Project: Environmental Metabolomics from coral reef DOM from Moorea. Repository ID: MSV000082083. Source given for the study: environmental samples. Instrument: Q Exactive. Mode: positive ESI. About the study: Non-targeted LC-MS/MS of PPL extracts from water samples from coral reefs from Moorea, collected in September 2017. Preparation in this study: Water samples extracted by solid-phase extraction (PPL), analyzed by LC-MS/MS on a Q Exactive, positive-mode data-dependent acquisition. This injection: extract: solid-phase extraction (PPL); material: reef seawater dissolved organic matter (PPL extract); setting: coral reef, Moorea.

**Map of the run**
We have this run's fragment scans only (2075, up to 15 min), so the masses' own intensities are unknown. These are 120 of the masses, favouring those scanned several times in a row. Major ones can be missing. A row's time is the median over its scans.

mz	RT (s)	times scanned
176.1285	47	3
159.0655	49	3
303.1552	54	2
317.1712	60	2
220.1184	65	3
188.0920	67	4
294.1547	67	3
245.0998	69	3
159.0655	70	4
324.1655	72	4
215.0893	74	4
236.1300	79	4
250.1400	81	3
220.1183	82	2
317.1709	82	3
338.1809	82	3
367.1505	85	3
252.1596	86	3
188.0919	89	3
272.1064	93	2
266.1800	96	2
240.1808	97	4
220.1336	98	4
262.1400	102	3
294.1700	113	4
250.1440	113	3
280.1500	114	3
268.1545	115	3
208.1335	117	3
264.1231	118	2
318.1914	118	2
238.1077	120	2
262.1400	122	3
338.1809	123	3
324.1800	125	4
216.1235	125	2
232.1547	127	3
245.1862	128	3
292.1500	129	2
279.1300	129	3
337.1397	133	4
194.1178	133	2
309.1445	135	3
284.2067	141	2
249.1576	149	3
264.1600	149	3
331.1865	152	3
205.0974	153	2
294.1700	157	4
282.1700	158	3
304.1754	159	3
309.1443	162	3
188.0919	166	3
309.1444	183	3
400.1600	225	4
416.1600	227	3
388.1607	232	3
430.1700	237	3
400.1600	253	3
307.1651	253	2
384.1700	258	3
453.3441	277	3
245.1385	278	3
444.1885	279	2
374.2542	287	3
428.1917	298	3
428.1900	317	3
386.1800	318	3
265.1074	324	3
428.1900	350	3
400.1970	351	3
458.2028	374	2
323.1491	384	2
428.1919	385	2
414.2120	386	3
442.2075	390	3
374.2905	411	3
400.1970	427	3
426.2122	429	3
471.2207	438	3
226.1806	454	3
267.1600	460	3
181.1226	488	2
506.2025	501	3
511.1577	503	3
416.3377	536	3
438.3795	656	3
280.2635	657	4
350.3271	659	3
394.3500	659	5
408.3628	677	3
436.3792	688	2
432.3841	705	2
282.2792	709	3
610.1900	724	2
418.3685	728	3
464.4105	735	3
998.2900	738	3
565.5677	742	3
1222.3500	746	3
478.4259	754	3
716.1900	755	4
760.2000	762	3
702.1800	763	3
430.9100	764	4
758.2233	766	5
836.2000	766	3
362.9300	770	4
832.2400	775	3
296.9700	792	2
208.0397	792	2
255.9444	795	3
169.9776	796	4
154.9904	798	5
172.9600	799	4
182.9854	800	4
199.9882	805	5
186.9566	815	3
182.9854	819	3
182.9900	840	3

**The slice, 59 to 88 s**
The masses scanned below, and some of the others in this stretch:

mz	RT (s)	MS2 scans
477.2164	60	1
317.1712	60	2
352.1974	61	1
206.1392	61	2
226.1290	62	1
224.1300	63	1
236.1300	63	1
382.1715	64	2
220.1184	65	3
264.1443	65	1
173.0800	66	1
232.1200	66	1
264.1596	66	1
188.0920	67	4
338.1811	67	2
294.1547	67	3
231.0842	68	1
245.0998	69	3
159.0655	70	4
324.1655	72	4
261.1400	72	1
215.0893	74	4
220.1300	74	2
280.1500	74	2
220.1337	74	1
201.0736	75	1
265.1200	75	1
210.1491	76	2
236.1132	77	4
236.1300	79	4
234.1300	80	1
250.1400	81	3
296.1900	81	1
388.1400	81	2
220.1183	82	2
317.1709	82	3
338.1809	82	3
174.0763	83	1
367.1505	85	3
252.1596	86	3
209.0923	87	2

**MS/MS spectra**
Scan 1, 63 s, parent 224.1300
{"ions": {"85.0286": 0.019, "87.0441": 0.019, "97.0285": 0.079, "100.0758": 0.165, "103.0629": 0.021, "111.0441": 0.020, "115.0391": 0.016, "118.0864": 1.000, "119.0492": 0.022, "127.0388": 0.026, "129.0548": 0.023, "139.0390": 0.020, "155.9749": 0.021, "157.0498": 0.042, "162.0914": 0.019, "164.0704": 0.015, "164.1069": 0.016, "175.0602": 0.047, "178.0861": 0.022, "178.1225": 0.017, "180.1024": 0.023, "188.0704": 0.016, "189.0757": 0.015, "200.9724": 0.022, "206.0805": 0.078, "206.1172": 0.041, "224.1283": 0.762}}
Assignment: Composition C12H18NO3+; not identified further.
Annotated peaks:
  224.1283 C12H18NO3+ precursor
  206.1172 C12H16NO2+
  118.0864 C5H12NO2+
  100.0758 C5H10NO+
  97.0285 C5H5O2+

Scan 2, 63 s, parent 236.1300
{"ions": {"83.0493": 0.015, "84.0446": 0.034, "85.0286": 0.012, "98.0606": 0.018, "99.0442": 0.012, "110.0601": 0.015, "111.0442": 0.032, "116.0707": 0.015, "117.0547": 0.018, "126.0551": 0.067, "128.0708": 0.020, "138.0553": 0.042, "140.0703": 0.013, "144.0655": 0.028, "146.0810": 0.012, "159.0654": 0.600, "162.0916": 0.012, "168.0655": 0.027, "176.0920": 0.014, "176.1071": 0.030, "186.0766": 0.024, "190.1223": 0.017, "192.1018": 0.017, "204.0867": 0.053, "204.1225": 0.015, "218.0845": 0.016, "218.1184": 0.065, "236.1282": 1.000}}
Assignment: Likely formula C13H17NO3 ([M+H]+, ion C13H18NO3+).

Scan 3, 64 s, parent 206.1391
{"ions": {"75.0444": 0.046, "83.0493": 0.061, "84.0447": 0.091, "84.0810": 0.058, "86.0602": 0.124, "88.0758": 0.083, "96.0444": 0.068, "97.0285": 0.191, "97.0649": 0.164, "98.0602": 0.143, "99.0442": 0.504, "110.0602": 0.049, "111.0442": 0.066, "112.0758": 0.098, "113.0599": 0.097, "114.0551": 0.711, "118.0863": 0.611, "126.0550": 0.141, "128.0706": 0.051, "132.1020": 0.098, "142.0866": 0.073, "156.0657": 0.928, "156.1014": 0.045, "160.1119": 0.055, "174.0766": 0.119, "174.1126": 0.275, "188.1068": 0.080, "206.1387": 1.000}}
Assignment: Composition C9H20NO4+; not identified further.
Annotated peaks:
  206.1387 C9H20NO4+ precursor
  174.1126 C8H16NO3+
  156.1014 C8H14NO2+
  142.0866 C7H12NO2+
  132.1020 C6H14NO2+
  128.0706 C6H10NO2+
  126.0550 C6H8NO2+
  118.0863 C5H12NO2+
  113.0599 C6H9O2+
  112.0758 C6H10NO+
  111.0442 C6H7O2+
  110.0602 C6H8NO+
  99.0442 C5H7O2+
  98.0602 C5H8NO+
  97.0649 C6H9O+
  97.0285 C5H5O2+
  96.0444 C5H6NO+
  88.0758 C4H10NO+
  86.0602 C4H8NO+
  84.0810 C5H10N+
  84.0447 C4H6NO+
  83.0493 C5H7O+
  75.0444 C3H7O2+

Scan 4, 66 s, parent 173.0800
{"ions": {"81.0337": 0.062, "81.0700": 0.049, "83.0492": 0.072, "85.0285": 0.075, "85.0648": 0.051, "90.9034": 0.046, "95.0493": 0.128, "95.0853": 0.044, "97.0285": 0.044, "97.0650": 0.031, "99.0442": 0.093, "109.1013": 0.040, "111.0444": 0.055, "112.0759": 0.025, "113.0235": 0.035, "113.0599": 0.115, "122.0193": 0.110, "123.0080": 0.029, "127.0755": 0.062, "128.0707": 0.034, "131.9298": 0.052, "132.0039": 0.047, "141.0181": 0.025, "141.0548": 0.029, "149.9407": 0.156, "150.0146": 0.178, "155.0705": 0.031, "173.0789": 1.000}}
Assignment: Precursor loses H2O to 155.0705, CH4O to 141.0548, CH2O2 to 127.0755, C2H4O2 to 113.0599. Low-mass fragments fit 155.0705 C8H11O3+, 141.0548 C7H9O3+, 128.0707 C6H10NO2+, 127.0755 C7H11O2+, 113.0599 C6H9O2+, 113.0235 C5H5O3+, 112.0759 C6H10NO+, 111.0444 C6H7O2+, 99.0442 C5H7O2+, 97.0650 C6H9O+, 97.0285 C5H5O2+, 95.0853 C7H11+, 95.0493 C6H7O+, 85.0648 C5H9O+, 85.0285 C4H5O2+, 83.0492 C5H7O+, 81.0700 C6H9+, 81.0337 C5H5O+. No formula scored well. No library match.

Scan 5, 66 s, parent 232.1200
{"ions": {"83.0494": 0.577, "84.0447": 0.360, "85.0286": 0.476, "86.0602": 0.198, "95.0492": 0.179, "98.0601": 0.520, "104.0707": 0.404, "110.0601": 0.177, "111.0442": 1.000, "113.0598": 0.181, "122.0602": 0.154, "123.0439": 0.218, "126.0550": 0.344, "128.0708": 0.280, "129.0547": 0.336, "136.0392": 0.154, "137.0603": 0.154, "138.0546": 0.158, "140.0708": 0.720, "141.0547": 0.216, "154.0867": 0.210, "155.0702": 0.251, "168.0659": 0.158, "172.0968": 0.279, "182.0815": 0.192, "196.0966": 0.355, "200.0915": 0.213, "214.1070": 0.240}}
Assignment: Low-mass fragments fit 154.0867 C8H12NO2+, 141.0547 C7H9O3+, 140.0708 C7H10NO2+, 129.0547 C6H9O3+, 128.0708 C6H10NO2+, 126.0550 C6H8NO2+, 113.0598 C6H9O2+, 111.0442 C6H7O2+, 110.0601 C6H8NO+, 104.0707 C4H10NO2+, 98.0601 C5H8NO+, 95.0492 C6H7O+, 86.0602 C4H8NO+, 85.0286 C4H5O2+, 84.0447 C4H6NO+, 83.0494 C5H7O+. Often a marker: 84.0447 (glutamate or glutamine fragment); isomers are possible. No formula scored well. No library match.

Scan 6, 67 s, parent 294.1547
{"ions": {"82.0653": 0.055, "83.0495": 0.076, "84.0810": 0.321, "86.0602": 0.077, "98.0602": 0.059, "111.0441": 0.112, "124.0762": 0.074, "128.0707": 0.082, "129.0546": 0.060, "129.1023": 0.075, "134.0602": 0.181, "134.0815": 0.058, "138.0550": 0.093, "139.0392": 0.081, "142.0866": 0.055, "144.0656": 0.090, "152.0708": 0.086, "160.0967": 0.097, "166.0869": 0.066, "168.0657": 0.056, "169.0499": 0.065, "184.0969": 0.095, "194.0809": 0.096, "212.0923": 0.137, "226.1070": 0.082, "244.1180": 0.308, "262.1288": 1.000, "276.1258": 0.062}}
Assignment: Likely formula C12H23NO7 ([M+H]+, ion C12H24NO7+). Class: Organooxygen compounds.
Annotated peaks:
  262.1288 C11H20NO6+
  244.1180 C11H18NO5+
  226.1070 C11H16NO4+
  212.0923 C10H14NO4+
  194.0809 C10H12NO3+
  184.0969 C9H14NO3+
  166.0869 C9H12NO2+
  160.0967 C7H14NO3+
  152.0708 C8H10NO2+
  144.0656 C6H10NO3+
  142.0866 C7H12NO2+
  139.0392 C7H7O3+
  138.0550 C7H8NO2+
  134.0815 C5H12NO3+
  134.0602 C8H8NO+
  129.0546 C6H9O3+
  128.0707 C6H10NO2+
  124.0762 C7H10NO+
  111.0441 C6H7O2+
  98.0602 C5H8NO+
  86.0602 C4H8NO+
  84.0810 C5H10N+
  83.0495 C5H7O+
  82.0653 C5H8N+

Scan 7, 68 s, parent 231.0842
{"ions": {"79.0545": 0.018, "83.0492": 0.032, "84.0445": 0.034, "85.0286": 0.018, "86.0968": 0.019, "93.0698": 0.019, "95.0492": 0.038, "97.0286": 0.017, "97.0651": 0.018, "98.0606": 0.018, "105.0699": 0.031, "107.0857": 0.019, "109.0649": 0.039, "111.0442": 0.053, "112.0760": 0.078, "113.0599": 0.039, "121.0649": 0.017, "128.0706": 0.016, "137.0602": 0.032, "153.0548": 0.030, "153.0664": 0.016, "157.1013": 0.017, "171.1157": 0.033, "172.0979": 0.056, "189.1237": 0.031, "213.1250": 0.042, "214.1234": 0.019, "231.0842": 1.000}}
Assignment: Low-mass fragments fit 157.1013 C12H13+, 153.0664 C7H9N2O2+, 128.0706 C6H10NO2+, 121.0649 C8H9O+, 112.0760 C6H10NO+, 107.0857 C8H11+, 105.0699 C8H9+, 98.0606 C5H8NO+, 95.0492 C6H7O+, 93.0698 C7H9+, 84.0445 C4H6NO+, 79.0545 C6H7+. Often a marker: 84.0445 (glutamate or glutamine fragment); isomers are possible. No formula scored well. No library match.

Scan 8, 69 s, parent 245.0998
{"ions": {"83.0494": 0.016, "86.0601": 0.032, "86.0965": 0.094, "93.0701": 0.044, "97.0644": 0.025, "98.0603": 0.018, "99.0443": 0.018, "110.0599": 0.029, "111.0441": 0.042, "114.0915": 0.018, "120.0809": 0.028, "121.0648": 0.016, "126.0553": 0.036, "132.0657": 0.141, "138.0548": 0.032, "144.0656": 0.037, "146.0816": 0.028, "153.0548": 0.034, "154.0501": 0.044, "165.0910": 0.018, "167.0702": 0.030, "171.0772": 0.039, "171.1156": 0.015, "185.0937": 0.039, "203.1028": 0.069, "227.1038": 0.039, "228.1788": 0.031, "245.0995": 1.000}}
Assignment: Low-mass fragments fit 138.0548 C7H8NO2+, 126.0553 C6H8NO2+, 121.0648 C8H9O+, 120.0809 C8H10N+, 114.0915 C6H12NO+, 110.0599 C6H8NO+, 98.0603 C5H8NO+, 97.0644 C6H9O+, 93.0701 C7H9+, 86.0965 C5H12N+, 86.0601 C4H8NO+, 83.0494 C5H7O+. Often a marker: 120.0809 (phenylalanine immonium), 86.0965 (leucine or isoleucine immonium); isomers are possible. No formula scored well. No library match.

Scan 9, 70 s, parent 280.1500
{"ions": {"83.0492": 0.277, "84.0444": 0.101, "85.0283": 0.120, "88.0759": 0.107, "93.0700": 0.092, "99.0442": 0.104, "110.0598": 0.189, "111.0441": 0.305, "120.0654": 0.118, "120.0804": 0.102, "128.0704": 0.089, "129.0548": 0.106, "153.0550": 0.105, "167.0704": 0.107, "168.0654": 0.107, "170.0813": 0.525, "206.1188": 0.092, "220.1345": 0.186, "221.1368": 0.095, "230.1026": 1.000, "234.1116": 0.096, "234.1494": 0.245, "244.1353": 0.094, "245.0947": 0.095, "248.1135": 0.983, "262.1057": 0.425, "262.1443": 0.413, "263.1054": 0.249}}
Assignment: Low-mass fragments fit 129.0548 C6H9O3+, 128.0704 C6H10NO2+, 120.0654 C4H10NO3+, 110.0598 C6H8NO+, 99.0442 C5H7O2+, 88.0759 C4H10NO+, 85.0283 C4H5O2+, 84.0444 C4H6NO+, 83.0492 C5H7O+. No formula scored well. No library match.

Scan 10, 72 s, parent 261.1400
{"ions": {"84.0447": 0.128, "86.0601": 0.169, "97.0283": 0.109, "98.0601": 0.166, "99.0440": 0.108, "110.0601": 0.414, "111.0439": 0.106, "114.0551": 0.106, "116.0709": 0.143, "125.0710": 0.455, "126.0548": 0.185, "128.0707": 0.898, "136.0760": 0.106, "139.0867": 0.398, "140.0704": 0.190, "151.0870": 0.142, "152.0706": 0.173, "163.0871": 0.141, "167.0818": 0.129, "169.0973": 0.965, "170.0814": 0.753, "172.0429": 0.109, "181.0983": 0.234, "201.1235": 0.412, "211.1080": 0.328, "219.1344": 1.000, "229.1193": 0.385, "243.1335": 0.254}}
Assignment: Low-mass fragments fit 169.0973 C8H13N2O2+, 139.0867 C7H11N2O+, 128.0707 C6H10NO2+, 125.0710 C6H9N2O+, 116.0709 C5H10NO2+, 114.0551 C5H8NO2+, 110.0601 C6H8NO+, 98.0601 C5H8NO+, 86.0601 C4H8NO+, 84.0447 C4H6NO+. No formula scored well. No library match.

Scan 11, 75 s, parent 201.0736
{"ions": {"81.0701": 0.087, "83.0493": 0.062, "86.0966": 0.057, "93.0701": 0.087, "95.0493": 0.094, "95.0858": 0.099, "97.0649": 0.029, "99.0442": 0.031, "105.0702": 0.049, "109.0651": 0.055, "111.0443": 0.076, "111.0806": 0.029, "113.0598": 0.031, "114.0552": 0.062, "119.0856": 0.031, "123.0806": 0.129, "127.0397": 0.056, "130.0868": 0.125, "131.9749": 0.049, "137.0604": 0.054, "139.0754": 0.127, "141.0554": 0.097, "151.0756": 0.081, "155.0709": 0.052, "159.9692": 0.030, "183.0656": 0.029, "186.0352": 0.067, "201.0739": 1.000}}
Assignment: No formula scored well. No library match.

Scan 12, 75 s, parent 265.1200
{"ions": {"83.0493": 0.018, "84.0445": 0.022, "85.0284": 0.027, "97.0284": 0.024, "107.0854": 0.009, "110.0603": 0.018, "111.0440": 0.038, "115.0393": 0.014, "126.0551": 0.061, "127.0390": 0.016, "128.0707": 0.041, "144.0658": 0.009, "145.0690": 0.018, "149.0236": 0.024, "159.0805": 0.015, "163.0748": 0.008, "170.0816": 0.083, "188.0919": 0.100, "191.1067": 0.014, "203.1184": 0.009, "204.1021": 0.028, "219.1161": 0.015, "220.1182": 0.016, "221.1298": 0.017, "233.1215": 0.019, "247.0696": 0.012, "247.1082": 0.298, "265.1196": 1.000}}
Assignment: Precursor loses H2O to 247.1082. Low-mass fragments fit 170.0816 C8H12NO3+, 128.0707 C6H10NO2+, 127.0390 C6H7O3+, 126.0551 C6H8NO2+, 111.0440 C6H7O2+, 110.0603 C6H8NO+, 97.0284 C5H5O2+, 85.0284 C4H5O2+, 84.0445 C4H6NO+, 83.0493 C5H7O+. No formula scored well. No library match.

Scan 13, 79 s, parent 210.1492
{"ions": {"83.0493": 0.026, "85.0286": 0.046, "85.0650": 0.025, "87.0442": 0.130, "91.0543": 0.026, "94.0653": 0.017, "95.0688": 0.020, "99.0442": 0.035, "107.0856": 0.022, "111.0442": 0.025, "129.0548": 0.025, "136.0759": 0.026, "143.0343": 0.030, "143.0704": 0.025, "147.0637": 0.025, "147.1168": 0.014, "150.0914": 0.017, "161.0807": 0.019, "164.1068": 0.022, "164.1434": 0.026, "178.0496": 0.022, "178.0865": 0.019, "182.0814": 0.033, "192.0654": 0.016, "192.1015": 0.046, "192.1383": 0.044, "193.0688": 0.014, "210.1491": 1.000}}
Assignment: Composition C12H20NO2+; not identified further.
Annotated peaks:
  210.1491 C12H20NO2+ precursor
  192.1383 C12H18NO+
  164.1434 C11H18N+
  164.1068 C10H14NO+
  150.0914 C9H12NO+
  147.1168 C11H15+
  136.0759 C8H10NO+
  111.0442 C6H7O2+
  107.0856 C8H11+
  99.0442 C5H7O2+
  94.0653 C6H8N+
  91.0543 C7H7+
  87.0442 C4H7O2+
  85.0650 C5H9O+
  85.0286 C4H5O2+
  83.0493 C5H7O+

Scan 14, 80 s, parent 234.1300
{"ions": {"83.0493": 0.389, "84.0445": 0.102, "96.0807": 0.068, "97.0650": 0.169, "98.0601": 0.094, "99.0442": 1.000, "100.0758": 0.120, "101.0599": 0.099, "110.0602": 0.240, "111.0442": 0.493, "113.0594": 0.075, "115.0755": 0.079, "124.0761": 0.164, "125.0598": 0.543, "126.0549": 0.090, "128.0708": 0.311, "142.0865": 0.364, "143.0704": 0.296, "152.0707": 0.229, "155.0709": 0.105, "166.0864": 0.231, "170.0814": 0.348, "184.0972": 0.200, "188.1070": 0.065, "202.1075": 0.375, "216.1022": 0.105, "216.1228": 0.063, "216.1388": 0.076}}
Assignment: Low-mass fragments fit 96.0807 C6H10N+. No formula scored well. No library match.

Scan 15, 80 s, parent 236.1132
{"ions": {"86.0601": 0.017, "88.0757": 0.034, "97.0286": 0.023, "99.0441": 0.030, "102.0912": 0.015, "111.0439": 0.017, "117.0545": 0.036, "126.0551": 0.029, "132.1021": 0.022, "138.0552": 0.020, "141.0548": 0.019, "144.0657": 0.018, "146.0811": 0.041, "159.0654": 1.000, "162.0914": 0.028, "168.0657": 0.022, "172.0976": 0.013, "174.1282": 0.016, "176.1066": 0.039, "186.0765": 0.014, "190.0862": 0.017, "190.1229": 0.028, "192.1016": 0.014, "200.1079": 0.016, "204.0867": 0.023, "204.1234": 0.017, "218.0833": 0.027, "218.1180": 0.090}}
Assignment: Likely triacetin, CC(=O)OCC(COC(C)=O)OC(C)=O (C9H14O6, [M+NH4]+).
Chance of each structure for C9H14O6 [M+NH4]+:
  triacetin, CC(=O)OCC(COC(C)=O)OC(C)=O 80%
  1,1-diacetyloxypropan-2-yl acetate, CC(=O)OC(C)C(OC(C)=O)OC(C)=O 4%
  something else 16%
Annotated peaks:
  159.0654 C7H11O4+

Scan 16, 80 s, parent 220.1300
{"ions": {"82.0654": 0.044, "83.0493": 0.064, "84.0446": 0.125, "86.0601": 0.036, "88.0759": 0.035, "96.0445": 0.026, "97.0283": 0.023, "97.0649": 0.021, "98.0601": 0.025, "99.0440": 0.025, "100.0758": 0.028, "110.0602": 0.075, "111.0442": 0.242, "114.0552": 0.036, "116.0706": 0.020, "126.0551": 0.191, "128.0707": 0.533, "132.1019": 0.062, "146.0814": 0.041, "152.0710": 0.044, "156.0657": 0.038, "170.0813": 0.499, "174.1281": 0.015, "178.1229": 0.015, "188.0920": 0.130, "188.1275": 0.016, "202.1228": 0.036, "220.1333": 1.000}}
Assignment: Formula candidates: C8H18N3O4+ 0.64. If right, neutral C8H17N3O4, [M+H]+. Assuming C8H18N3O4+: fragment formulas: 156.0657 C7H10NO3+, 146.0814 C6H12NO3+, 132.1019 C6H14NO2+, 128.0707 C6H10NO2+, 126.0551 C6H8NO2+, 114.0552 C5H8NO2+, 111.0442 C6H7O2+, 110.0602 C6H8NO+, 100.0758 C5H10NO+, 99.0440 C5H7O2+, 98.0601 C5H8NO+, 97.0283 C5H5O2+, 96.0445 C5H6NO+, 88.0759 C4H10NO+, 86.0601 C4H8NO+, 84.0446 C4H6NO+, 83.0493 C5H7O+, 82.0654 C5H8N+. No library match.

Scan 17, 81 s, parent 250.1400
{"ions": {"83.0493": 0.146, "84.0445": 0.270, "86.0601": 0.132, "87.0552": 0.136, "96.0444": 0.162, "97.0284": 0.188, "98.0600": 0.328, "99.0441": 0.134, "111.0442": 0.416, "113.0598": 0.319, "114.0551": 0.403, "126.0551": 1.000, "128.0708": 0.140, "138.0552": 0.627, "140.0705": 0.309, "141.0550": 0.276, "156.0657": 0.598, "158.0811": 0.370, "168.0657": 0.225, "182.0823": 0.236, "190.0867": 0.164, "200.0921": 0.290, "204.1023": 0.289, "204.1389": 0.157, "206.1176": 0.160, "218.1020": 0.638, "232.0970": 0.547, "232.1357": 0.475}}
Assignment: Low-mass fragments fit 158.0811 C7H12NO3+, 156.0657 C7H10NO3+, 141.0550 C7H9O3+, 140.0705 C7H10NO2+, 128.0708 C6H10NO2+, 126.0551 C6H8NO2+, 114.0551 C5H8NO2+, 113.0598 C6H9O2+, 111.0442 C6H7O2+, 99.0441 C5H7O2+, 98.0600 C5H8NO+, 97.0284 C5H5O2+, 96.0444 C5H6NO+, 87.0552 C3H7N2O+, 86.0601 C4H8NO+, 84.0445 C4H6NO+, 83.0493 C5H7O+. Often a marker: 84.0445 (glutamate or glutamine fragment); isomers are possible. No formula scored well. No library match.

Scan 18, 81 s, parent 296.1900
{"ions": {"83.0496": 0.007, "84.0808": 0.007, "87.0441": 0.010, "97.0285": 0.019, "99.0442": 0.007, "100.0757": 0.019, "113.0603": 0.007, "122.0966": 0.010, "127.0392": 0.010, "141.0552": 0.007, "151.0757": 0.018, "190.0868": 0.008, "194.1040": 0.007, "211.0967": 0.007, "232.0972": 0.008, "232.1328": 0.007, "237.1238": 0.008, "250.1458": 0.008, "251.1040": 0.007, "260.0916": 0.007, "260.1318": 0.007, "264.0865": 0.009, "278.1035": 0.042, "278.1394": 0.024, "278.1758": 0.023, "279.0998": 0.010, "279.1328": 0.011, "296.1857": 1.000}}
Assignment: Low-mass fragments fit 122.0966 C8H12N+, 87.0441 C4H7O2+, 84.0808 C5H10N+, 83.0496 C5H7O+. Often a marker: 84.0808 (lysine or pipecolate immonium); isomers are possible. No formula scored well. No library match.

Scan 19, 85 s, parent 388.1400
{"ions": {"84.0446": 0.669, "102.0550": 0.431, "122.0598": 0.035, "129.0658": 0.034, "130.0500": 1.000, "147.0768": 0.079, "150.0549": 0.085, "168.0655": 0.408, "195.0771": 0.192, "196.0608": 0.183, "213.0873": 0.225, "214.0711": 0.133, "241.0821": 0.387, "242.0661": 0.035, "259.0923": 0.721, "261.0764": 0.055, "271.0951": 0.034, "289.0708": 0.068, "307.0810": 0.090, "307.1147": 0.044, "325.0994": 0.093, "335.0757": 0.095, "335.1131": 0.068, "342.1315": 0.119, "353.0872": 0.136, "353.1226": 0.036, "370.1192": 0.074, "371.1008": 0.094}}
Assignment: Low-mass fragments fit 168.0655 C8H10NO3+, 147.0768 C5H11N2O3+, 130.0500 C5H8NO3+, 102.0550 C4H8NO2+, 84.0446 C4H6NO+. Often a marker: 84.0446 (glutamate or glutamine fragment); isomers are possible. No formula scored well. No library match.

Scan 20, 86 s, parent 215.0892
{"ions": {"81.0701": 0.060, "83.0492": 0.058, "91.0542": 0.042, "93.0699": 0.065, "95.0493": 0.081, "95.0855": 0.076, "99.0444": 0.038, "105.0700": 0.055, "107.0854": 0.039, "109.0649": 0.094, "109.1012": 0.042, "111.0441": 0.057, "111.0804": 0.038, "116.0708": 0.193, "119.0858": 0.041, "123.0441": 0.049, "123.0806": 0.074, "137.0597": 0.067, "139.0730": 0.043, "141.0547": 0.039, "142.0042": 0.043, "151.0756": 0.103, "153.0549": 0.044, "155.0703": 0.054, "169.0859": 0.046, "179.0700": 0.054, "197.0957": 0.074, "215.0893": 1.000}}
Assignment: Low-mass fragments fit 141.0547 C7H9O3+, 105.0700 C8H9+, 91.0542 C7H7+. Often a marker: 91.0542 (benzyl or tropylium); isomers are possible. No formula scored well. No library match.

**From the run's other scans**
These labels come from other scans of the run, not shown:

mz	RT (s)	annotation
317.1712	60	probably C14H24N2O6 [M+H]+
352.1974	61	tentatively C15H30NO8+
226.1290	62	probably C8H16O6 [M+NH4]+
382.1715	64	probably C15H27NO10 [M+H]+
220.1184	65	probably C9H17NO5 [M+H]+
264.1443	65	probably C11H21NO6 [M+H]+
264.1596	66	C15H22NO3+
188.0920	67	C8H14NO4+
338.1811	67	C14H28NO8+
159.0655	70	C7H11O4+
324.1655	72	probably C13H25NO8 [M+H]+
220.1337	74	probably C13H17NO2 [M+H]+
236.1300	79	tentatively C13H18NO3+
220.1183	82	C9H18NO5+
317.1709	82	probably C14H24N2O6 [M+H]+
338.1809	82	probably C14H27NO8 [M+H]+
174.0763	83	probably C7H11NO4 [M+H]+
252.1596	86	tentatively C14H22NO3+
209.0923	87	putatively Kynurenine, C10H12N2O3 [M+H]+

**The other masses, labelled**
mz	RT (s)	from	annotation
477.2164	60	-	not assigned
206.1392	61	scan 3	C9H20NO4+
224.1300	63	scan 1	C12H18NO3+
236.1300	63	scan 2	probably C13H17NO3 [M+H]+
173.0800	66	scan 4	not assigned
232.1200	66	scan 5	not assigned
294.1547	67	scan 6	probably C12H23NO7 [M+H]+
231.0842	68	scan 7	not assigned
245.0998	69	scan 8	not assigned
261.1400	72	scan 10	not assigned
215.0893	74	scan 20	not assigned
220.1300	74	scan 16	not assigned
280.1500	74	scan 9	not assigned
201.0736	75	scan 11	not assigned
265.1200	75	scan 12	not assigned
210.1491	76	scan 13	C12H20NO2+
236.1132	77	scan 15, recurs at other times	likely triacetin, C9H14O6 [M+NH4]+ (perhaps background, or a peak's tail)
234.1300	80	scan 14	not assigned
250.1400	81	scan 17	not assigned
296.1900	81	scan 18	not assigned
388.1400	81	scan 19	not assigned
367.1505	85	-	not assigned